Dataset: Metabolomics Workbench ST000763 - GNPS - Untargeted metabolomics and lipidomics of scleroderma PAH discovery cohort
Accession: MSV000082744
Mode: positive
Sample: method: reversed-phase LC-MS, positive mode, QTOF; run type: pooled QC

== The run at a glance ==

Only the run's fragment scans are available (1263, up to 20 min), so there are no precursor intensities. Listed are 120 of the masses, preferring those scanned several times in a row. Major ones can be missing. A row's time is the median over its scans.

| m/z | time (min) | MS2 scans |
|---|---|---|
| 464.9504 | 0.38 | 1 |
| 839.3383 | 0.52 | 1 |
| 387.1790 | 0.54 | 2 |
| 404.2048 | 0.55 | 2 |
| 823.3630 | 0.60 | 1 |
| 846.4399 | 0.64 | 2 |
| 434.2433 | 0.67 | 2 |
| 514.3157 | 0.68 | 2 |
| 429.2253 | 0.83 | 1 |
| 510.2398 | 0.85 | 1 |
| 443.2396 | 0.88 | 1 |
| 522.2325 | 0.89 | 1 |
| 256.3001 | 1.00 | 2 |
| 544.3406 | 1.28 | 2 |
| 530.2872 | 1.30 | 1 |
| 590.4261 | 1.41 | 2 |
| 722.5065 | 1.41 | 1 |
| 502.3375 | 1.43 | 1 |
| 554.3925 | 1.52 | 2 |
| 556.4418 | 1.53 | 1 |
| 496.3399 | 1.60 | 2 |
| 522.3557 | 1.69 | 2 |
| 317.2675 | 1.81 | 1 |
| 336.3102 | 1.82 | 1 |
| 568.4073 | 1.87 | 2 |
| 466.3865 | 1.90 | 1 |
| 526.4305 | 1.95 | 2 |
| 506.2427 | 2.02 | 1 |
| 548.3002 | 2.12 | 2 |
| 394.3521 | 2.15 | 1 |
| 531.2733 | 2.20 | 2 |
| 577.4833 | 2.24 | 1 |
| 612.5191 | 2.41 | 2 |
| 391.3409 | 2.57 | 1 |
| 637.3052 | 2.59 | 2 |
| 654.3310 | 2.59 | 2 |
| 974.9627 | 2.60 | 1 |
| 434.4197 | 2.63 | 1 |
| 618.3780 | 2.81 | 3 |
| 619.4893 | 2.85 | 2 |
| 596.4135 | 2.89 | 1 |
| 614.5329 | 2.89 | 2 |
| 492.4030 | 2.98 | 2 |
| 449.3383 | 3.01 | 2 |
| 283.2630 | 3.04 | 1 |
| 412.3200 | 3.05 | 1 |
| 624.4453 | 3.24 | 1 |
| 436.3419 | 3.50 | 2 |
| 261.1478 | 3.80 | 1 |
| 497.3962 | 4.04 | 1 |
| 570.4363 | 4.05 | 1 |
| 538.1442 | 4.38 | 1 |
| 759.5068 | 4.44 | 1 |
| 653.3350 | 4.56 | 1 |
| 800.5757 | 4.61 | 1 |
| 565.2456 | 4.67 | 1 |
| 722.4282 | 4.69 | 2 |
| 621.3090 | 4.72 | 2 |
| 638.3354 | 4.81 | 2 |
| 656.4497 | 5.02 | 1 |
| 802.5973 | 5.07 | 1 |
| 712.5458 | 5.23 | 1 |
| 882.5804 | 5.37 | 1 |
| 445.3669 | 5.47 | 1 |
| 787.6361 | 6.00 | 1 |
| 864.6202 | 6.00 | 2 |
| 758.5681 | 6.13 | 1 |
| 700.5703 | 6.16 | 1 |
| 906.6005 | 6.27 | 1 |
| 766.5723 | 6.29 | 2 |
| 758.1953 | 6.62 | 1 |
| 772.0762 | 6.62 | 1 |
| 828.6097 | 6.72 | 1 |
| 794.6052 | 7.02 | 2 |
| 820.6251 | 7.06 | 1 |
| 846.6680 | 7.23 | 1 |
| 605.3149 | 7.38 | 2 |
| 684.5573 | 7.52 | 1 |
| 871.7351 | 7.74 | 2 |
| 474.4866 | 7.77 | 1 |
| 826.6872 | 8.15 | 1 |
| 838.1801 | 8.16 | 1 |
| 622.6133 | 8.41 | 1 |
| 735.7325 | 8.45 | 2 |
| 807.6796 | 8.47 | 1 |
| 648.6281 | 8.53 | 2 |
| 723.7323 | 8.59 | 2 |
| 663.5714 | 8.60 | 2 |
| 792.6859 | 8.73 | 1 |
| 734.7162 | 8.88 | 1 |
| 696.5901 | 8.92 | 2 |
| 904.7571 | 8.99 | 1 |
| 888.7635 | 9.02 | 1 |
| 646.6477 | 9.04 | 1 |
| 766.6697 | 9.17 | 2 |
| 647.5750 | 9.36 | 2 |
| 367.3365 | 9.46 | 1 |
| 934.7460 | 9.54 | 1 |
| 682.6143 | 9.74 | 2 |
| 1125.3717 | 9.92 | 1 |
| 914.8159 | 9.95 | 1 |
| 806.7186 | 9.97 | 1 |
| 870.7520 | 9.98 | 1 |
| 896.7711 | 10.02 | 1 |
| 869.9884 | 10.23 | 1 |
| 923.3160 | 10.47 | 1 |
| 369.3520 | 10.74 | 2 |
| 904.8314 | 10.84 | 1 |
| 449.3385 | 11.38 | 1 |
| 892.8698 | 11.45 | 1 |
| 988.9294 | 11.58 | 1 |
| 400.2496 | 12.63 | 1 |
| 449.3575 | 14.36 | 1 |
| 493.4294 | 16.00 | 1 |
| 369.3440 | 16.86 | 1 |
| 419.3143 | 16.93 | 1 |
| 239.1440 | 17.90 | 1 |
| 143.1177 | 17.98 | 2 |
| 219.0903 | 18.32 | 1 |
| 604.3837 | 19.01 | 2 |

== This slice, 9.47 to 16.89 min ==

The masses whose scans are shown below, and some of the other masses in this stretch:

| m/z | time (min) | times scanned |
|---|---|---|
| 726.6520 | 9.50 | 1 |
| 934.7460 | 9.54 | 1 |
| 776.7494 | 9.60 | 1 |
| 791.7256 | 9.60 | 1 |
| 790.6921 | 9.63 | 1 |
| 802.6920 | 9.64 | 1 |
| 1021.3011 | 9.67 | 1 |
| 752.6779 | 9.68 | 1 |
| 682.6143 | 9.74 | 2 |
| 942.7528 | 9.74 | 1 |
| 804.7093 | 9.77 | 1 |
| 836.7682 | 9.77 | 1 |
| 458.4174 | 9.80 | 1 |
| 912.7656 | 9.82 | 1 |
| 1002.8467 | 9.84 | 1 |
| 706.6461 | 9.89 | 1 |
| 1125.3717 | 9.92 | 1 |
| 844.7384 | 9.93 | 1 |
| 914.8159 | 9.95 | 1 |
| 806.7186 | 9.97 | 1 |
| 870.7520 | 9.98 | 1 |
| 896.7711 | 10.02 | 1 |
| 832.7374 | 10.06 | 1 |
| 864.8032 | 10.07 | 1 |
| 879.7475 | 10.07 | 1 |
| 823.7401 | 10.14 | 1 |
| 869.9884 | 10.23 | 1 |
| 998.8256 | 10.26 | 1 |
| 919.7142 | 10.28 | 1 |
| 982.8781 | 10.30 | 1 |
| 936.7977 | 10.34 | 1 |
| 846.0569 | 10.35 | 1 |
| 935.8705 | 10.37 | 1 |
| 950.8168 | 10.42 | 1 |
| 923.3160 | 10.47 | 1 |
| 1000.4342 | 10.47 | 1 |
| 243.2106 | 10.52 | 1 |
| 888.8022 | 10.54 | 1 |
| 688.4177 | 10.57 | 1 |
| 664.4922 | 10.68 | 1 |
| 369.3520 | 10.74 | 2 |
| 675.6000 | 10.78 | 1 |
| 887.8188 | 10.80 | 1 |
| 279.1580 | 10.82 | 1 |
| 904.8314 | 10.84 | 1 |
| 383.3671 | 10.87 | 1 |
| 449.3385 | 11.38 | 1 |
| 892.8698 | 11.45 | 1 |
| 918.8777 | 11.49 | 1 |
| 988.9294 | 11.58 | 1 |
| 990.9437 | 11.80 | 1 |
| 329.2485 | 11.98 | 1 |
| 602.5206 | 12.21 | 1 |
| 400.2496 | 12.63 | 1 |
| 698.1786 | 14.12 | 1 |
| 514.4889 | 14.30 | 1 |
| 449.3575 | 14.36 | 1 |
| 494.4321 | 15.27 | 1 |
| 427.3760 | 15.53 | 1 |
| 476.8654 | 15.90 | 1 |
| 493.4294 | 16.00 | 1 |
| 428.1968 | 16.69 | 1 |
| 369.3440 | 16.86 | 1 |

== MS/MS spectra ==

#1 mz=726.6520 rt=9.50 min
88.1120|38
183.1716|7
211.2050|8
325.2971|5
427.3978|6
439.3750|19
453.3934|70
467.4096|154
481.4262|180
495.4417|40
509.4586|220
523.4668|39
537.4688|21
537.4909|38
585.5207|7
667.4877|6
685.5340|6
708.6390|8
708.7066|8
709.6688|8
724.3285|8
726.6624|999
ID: By mass alone: 88.1120 C5H14N+. Ranked ion formulas (unconfirmed): C44H89NO4P+, score 0.39. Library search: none.

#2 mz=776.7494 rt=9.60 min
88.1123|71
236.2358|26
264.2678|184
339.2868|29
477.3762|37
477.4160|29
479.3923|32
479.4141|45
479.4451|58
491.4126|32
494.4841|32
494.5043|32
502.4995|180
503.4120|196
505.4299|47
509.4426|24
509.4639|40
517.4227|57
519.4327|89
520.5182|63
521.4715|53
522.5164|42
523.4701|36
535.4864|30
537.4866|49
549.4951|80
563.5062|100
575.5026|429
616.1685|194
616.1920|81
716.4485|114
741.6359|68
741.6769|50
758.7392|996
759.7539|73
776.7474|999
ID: Probably Cer 50:2;O3, C50H97NO4, as [M+H]+. Estimated probability 0.76.
Peak formulas, by exact mass:
88.1123 = C5H14N+
264.2678 = C18H34N+
479.4451 = C31H59O3+
502.4995 = C34H64NO+
537.4866 = C34H65O4+
563.5062 = C36H67O4+
758.7392 = C50H96NO3+ (H2O lost)
776.7474 = C50H98NO4+ precursor

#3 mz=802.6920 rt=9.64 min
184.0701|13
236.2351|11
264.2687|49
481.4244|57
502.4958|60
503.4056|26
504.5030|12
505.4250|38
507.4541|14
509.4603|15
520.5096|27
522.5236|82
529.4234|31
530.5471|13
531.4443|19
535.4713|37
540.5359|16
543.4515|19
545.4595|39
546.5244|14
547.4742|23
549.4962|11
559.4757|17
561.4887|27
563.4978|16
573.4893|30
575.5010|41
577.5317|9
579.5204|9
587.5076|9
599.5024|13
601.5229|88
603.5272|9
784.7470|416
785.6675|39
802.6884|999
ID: Best ion formula, uncertain: C50H92NO6+.

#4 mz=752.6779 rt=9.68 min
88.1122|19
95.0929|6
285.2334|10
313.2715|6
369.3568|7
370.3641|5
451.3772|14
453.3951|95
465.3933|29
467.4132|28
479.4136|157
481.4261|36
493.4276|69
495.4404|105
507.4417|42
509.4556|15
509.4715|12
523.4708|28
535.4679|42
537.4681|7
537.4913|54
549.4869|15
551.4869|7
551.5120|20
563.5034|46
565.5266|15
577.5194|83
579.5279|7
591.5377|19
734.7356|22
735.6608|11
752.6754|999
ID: Ion formula C46H90NO6+; adduct and structure open. Estimated probability 1.00.
Peak formulas, by exact mass:
451.3772 = C28H51O4+
453.3951 = C28H53O4+
465.3933 = C29H53O4+
467.4132 = C29H55O4+
481.4261 = C30H57O4+
493.4276 = C31H57O4+
495.4404 = C31H59O4+
507.4417 = C32H59O4+
509.4556 = C32H61O4+
523.4708 = C33H63O4+
537.4913 = C34H65O4+
549.4869 = C35H65O4+
563.5034 = C36H67O4+
577.5194 = C37H69O4+
591.5377 = C38H71O4+
752.6754 = C46H90NO6+ precursor

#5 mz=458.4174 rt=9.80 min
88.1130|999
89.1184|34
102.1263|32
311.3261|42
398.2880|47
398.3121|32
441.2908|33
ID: By mass alone: 88.1130 C5H14N+. Ranked ion formulas (unconfirmed): C27H56NO4+, score 0.30. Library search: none.

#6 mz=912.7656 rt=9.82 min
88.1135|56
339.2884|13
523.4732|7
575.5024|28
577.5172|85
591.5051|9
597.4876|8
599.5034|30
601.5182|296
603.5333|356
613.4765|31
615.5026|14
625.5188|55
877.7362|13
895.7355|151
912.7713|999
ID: Best ion formula, uncertain: C57H102NO7+.
Peak formulas, by exact mass:
575.5024 = C37H67O4+
577.5172 = C37H69O4+
599.5034 = C39H67O4+
601.5182 = C39H69O4+
603.5333 = C39H71O4+
625.5188 = C41H69O4+
895.7355 = C57H99O7+ (NH3 lost)
912.7713 = C57H102NO7+ precursor

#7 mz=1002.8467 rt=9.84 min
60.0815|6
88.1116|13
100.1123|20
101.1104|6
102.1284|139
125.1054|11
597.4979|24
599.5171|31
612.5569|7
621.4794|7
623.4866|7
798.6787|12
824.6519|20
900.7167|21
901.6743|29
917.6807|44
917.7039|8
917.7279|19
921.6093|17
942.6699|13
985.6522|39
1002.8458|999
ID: Best ion formula, uncertain: C65H112NO6+. Estimated probability 0.73.
Peak formulas, by exact mass:
599.5171 = C43H67O+
612.5569 = C37H74NO5+
798.6787 = C54H88NO3+
900.7167 = C59H96O6+•
1002.8458 = C65H112NO6+ precursor

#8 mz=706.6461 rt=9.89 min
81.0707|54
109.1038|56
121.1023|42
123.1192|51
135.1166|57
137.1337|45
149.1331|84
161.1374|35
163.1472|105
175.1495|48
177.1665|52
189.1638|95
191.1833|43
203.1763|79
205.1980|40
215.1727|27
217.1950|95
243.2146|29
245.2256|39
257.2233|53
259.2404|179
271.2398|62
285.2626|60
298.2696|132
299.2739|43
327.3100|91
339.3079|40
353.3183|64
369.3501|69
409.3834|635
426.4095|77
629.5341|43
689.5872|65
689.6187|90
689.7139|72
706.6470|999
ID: Likely formula C48H80O2 ([M+NH4]+, ion C48H84NO2+). A better scan would help confirm this. Estimated probability 0.73.
Chance of each structure for C48H80O2 [M+NH4]+:
CCCCCC=CCC=CCCCCCCCCCC(=O)OC1CCC2(C)C(=CCC3C2CCC2(C)C(C(C)C=CC(C)C(C)C)CCC32)C1, p=0.33
C=C(C)C1CCC2(C)CCC3(C)C(CCC4C5(C)CCC(OC(=O)CCCCCCCC=CCC=CCCCCC)C(C)(C)C5CCC43C)C12, p=0.05
SE 28:1/20:3, CCCCCC=CCC=CCC=CCCCCCCC(=O)OC1CCC2(C)C(=CCC3C2CCC2(C)C(C(C)CCC(C)C(C)C)CCC32)C1, p=0.03
not listed, p=0.59
Peak formulas, by exact mass:
81.0707 = C6H9+
121.1023 = C9H13+
135.1166 = C10H15+
137.1337 = C10H17+
149.1331 = C11H17+
175.1495 = C13H19+
189.1638 = C14H21+
217.1950 = C16H25+
245.2256 = C18H29+
369.3501 = C27H45+
409.3834 = C30H49+
426.4095 = C30H52N+
706.6470 = C48H84NO2+ precursor

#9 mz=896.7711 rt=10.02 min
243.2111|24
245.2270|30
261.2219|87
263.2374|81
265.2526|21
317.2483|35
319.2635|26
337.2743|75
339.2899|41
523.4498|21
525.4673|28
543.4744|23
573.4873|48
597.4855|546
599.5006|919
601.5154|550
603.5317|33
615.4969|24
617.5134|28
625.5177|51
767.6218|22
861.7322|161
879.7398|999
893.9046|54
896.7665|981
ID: Level 3: TG 54:6 | C57H98O6 | [M+NH4]+.
Peak formulas, by exact mass:
261.2219 = C18H29O+
263.2374 = C18H31O+
337.2743 = C21H37O3+
339.2899 = C21H39O3+
573.4873 = C37H65O4+
597.4855 = C39H65O4+
599.5006 = C39H67O4+
625.5177 = C41H69O4+
861.7322 = C57H97O5+ (H2O + NH3 lost)
879.7398 = C57H99O6+ (NH3 lost)
896.7665 = C57H102NO6+ precursor

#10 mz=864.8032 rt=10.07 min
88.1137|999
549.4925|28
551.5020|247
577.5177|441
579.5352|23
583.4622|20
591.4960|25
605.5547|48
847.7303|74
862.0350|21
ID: Ion formula C54H106NO6+; adduct and structure open. A better scan would help confirm this.

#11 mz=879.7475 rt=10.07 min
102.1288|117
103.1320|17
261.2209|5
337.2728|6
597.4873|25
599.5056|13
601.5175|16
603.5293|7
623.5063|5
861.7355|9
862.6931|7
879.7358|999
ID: Comes out with scan 9, and together they fit one molecule, C57H98O6, as [M+NH4]+ there and [M+H]+ here. Going by this scan only: Best ion formula, uncertain: C55H100NaO6+.

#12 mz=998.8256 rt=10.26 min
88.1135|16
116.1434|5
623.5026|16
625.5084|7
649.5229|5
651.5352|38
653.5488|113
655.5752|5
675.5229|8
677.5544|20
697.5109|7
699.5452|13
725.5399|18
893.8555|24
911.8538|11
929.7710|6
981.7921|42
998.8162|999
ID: Best ion formula, uncertain: C65H108NO6+.
Peak formulas, by exact mass:
623.5026 = C41H67O4+
651.5352 = C43H71O4+
653.5488 = C43H73O4+
699.5452 = C43H73NO6+•
725.5399 = C48H71NO4+•
981.7921 = C65H105O6+ (NH3 lost)
998.8162 = C65H108NO6+ precursor

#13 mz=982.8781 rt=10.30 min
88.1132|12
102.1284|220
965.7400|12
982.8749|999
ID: Best ion formula, uncertain: C63H116NO6+. A better scan would help confirm this. Estimated probability 0.80.

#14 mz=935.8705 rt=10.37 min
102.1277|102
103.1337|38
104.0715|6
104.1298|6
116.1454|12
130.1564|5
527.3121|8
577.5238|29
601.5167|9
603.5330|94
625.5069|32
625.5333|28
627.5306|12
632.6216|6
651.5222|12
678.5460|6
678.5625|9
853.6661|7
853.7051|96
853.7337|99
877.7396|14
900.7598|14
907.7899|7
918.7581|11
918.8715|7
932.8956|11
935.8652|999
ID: By mass alone: 104.0715 C4H10NO2+, 102.1277 C6H16N+. Formula: undetermined. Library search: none.

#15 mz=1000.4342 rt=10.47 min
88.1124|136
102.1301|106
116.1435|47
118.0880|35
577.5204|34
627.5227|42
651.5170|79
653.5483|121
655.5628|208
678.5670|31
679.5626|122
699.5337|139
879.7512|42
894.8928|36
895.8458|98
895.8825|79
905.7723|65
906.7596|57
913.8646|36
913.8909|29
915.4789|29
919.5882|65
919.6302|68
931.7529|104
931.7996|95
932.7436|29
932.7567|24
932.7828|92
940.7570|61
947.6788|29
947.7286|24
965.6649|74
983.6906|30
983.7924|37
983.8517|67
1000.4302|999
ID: By mass alone: 116.1435 C7H18N+, 88.1124 C5H14N+. Formula: undetermined. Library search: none.

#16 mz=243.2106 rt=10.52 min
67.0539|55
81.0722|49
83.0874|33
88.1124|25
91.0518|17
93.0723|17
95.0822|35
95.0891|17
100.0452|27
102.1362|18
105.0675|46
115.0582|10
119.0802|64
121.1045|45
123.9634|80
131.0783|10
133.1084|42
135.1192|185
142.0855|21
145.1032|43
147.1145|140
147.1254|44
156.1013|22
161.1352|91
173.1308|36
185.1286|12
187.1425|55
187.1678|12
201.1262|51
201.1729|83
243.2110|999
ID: Best ion formula, uncertain: C18H27+. A better scan would help confirm this.

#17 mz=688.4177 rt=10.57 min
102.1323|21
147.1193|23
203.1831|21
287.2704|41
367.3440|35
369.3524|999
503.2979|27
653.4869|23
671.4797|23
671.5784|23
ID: Ranked ion formulas (unconfirmed): C33H64NNaO10P+, score 0.08. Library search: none.

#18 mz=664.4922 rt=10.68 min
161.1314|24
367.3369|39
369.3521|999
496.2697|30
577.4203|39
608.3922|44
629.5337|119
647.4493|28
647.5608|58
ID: Ranked ion formulas (unconfirmed): C35H71NO8P+, score 0.29. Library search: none.

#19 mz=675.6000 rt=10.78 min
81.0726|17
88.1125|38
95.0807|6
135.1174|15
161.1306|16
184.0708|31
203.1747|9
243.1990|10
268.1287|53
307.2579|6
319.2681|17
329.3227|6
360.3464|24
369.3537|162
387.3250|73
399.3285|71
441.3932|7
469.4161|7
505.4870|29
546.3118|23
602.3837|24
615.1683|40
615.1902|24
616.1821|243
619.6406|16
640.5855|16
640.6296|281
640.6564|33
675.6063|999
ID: By mass alone: 135.1174 C10H15+, 88.1125 C5H14N+. Formula: undetermined. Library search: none.

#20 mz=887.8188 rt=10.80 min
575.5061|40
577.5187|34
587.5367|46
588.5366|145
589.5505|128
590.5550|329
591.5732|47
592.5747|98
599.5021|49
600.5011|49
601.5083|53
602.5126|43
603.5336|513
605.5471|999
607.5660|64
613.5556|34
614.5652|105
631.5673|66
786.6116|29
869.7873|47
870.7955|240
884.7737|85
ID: Best ion formula, uncertain: C57H108NO5+. The selected precursor is its M+1 isotope peak. Estimated probability 0.79.

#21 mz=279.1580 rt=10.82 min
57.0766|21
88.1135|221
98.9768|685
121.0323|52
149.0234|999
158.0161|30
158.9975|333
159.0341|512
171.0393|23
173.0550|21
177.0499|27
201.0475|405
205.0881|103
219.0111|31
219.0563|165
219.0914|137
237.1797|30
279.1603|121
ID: Reads as calcium adduct ion (CaC10H27N2O4+). Estimated probability 0.73.

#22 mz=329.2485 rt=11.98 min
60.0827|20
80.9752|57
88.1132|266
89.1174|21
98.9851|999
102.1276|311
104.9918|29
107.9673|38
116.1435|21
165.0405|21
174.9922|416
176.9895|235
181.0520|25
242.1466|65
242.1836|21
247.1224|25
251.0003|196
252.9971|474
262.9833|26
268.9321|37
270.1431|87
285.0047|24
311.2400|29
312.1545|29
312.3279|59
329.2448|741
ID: By mass alone: 102.1276 C6H16N+, 88.1132 C5H14N+. Formula: undetermined. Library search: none.

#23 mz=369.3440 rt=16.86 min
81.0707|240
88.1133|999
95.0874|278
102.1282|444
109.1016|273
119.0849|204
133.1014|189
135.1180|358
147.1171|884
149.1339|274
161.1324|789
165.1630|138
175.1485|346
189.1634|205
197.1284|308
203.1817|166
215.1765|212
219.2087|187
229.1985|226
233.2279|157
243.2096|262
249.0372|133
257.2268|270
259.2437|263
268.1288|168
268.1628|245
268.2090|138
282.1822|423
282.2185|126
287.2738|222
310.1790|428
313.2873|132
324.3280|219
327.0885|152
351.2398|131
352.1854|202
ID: By mass alone: 161.1324 C12H17+, 147.1171 C11H15+, 135.1180 C10H15+, 133.1014 C10H13+, 119.0849 C9H11+, 109.1016 C8H13+, 102.1282 C6H16N+, 81.0707 C6H9+. Formula: undetermined. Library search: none.

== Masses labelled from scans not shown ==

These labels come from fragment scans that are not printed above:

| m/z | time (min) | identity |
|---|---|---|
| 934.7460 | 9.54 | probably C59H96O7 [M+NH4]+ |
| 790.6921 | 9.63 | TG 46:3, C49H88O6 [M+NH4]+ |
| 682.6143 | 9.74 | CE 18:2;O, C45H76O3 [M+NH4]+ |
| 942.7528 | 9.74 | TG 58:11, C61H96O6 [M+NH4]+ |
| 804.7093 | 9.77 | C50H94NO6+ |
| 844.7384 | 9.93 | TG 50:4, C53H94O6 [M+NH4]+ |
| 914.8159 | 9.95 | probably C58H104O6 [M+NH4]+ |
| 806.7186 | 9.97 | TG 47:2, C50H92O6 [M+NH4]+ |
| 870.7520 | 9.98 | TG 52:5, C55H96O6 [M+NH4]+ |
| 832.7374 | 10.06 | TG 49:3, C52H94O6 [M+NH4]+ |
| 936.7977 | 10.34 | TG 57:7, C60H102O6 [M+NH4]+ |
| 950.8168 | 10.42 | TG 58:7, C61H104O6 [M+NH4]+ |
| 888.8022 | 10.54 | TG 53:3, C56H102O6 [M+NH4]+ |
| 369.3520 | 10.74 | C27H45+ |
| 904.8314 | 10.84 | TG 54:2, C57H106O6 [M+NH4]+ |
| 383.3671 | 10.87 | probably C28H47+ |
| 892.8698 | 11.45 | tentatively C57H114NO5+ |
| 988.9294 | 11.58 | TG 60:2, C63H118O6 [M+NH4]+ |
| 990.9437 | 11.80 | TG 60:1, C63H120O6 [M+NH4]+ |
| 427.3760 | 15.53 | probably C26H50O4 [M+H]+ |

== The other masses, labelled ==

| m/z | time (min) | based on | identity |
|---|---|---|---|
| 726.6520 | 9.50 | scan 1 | unassigned |
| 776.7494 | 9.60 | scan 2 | likely Cer 50:2;O3, C50H97NO4 [M+H]+ |
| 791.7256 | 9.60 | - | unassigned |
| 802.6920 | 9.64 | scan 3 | tentatively C50H92NO6+ |
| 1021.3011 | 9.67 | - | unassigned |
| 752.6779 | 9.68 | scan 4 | C46H90NO6+ |
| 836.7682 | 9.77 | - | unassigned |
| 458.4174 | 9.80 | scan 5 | unassigned |
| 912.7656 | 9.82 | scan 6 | tentatively C57H102NO7+ |
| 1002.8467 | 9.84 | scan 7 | tentatively C65H112NO6+ |
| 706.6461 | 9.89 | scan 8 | probably C48H80O2 [M+NH4]+ |
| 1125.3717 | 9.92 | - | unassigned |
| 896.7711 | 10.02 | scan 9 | TG 54:6, C57H98O6 [M+NH4]+ |
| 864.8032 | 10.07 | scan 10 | probably C54H106NO6+ |
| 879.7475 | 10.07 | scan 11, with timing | tentatively C55H100NaO6+, though it may just be [M+H]+ of the molecule that gives 896.7711 (TG 54:6) |
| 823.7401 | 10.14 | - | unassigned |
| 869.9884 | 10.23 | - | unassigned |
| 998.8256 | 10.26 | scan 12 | tentatively C65H108NO6+ |
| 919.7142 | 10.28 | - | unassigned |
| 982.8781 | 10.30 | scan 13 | tentatively C63H116NO6+ |
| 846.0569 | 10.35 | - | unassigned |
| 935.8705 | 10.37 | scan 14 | unassigned |
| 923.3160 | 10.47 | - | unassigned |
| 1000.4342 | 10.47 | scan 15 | unassigned |
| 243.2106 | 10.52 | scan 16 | tentatively C18H27+ |
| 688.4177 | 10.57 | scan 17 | unassigned |
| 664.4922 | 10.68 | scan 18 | unassigned |
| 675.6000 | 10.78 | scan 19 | unassigned |
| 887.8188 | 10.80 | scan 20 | perhaps an isotope peak of C57H108NO5+ |
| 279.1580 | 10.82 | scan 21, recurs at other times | probably a calcium adduct ion (perhaps background, or a peak's tail) |
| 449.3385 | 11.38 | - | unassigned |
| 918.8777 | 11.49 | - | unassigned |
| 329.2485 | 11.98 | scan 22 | unassigned |
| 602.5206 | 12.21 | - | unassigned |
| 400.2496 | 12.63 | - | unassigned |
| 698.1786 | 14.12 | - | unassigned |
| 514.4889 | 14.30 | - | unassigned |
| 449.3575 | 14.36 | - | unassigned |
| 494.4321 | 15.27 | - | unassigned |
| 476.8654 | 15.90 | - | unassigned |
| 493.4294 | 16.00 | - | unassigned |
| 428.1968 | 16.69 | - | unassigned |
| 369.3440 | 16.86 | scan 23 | unassigned |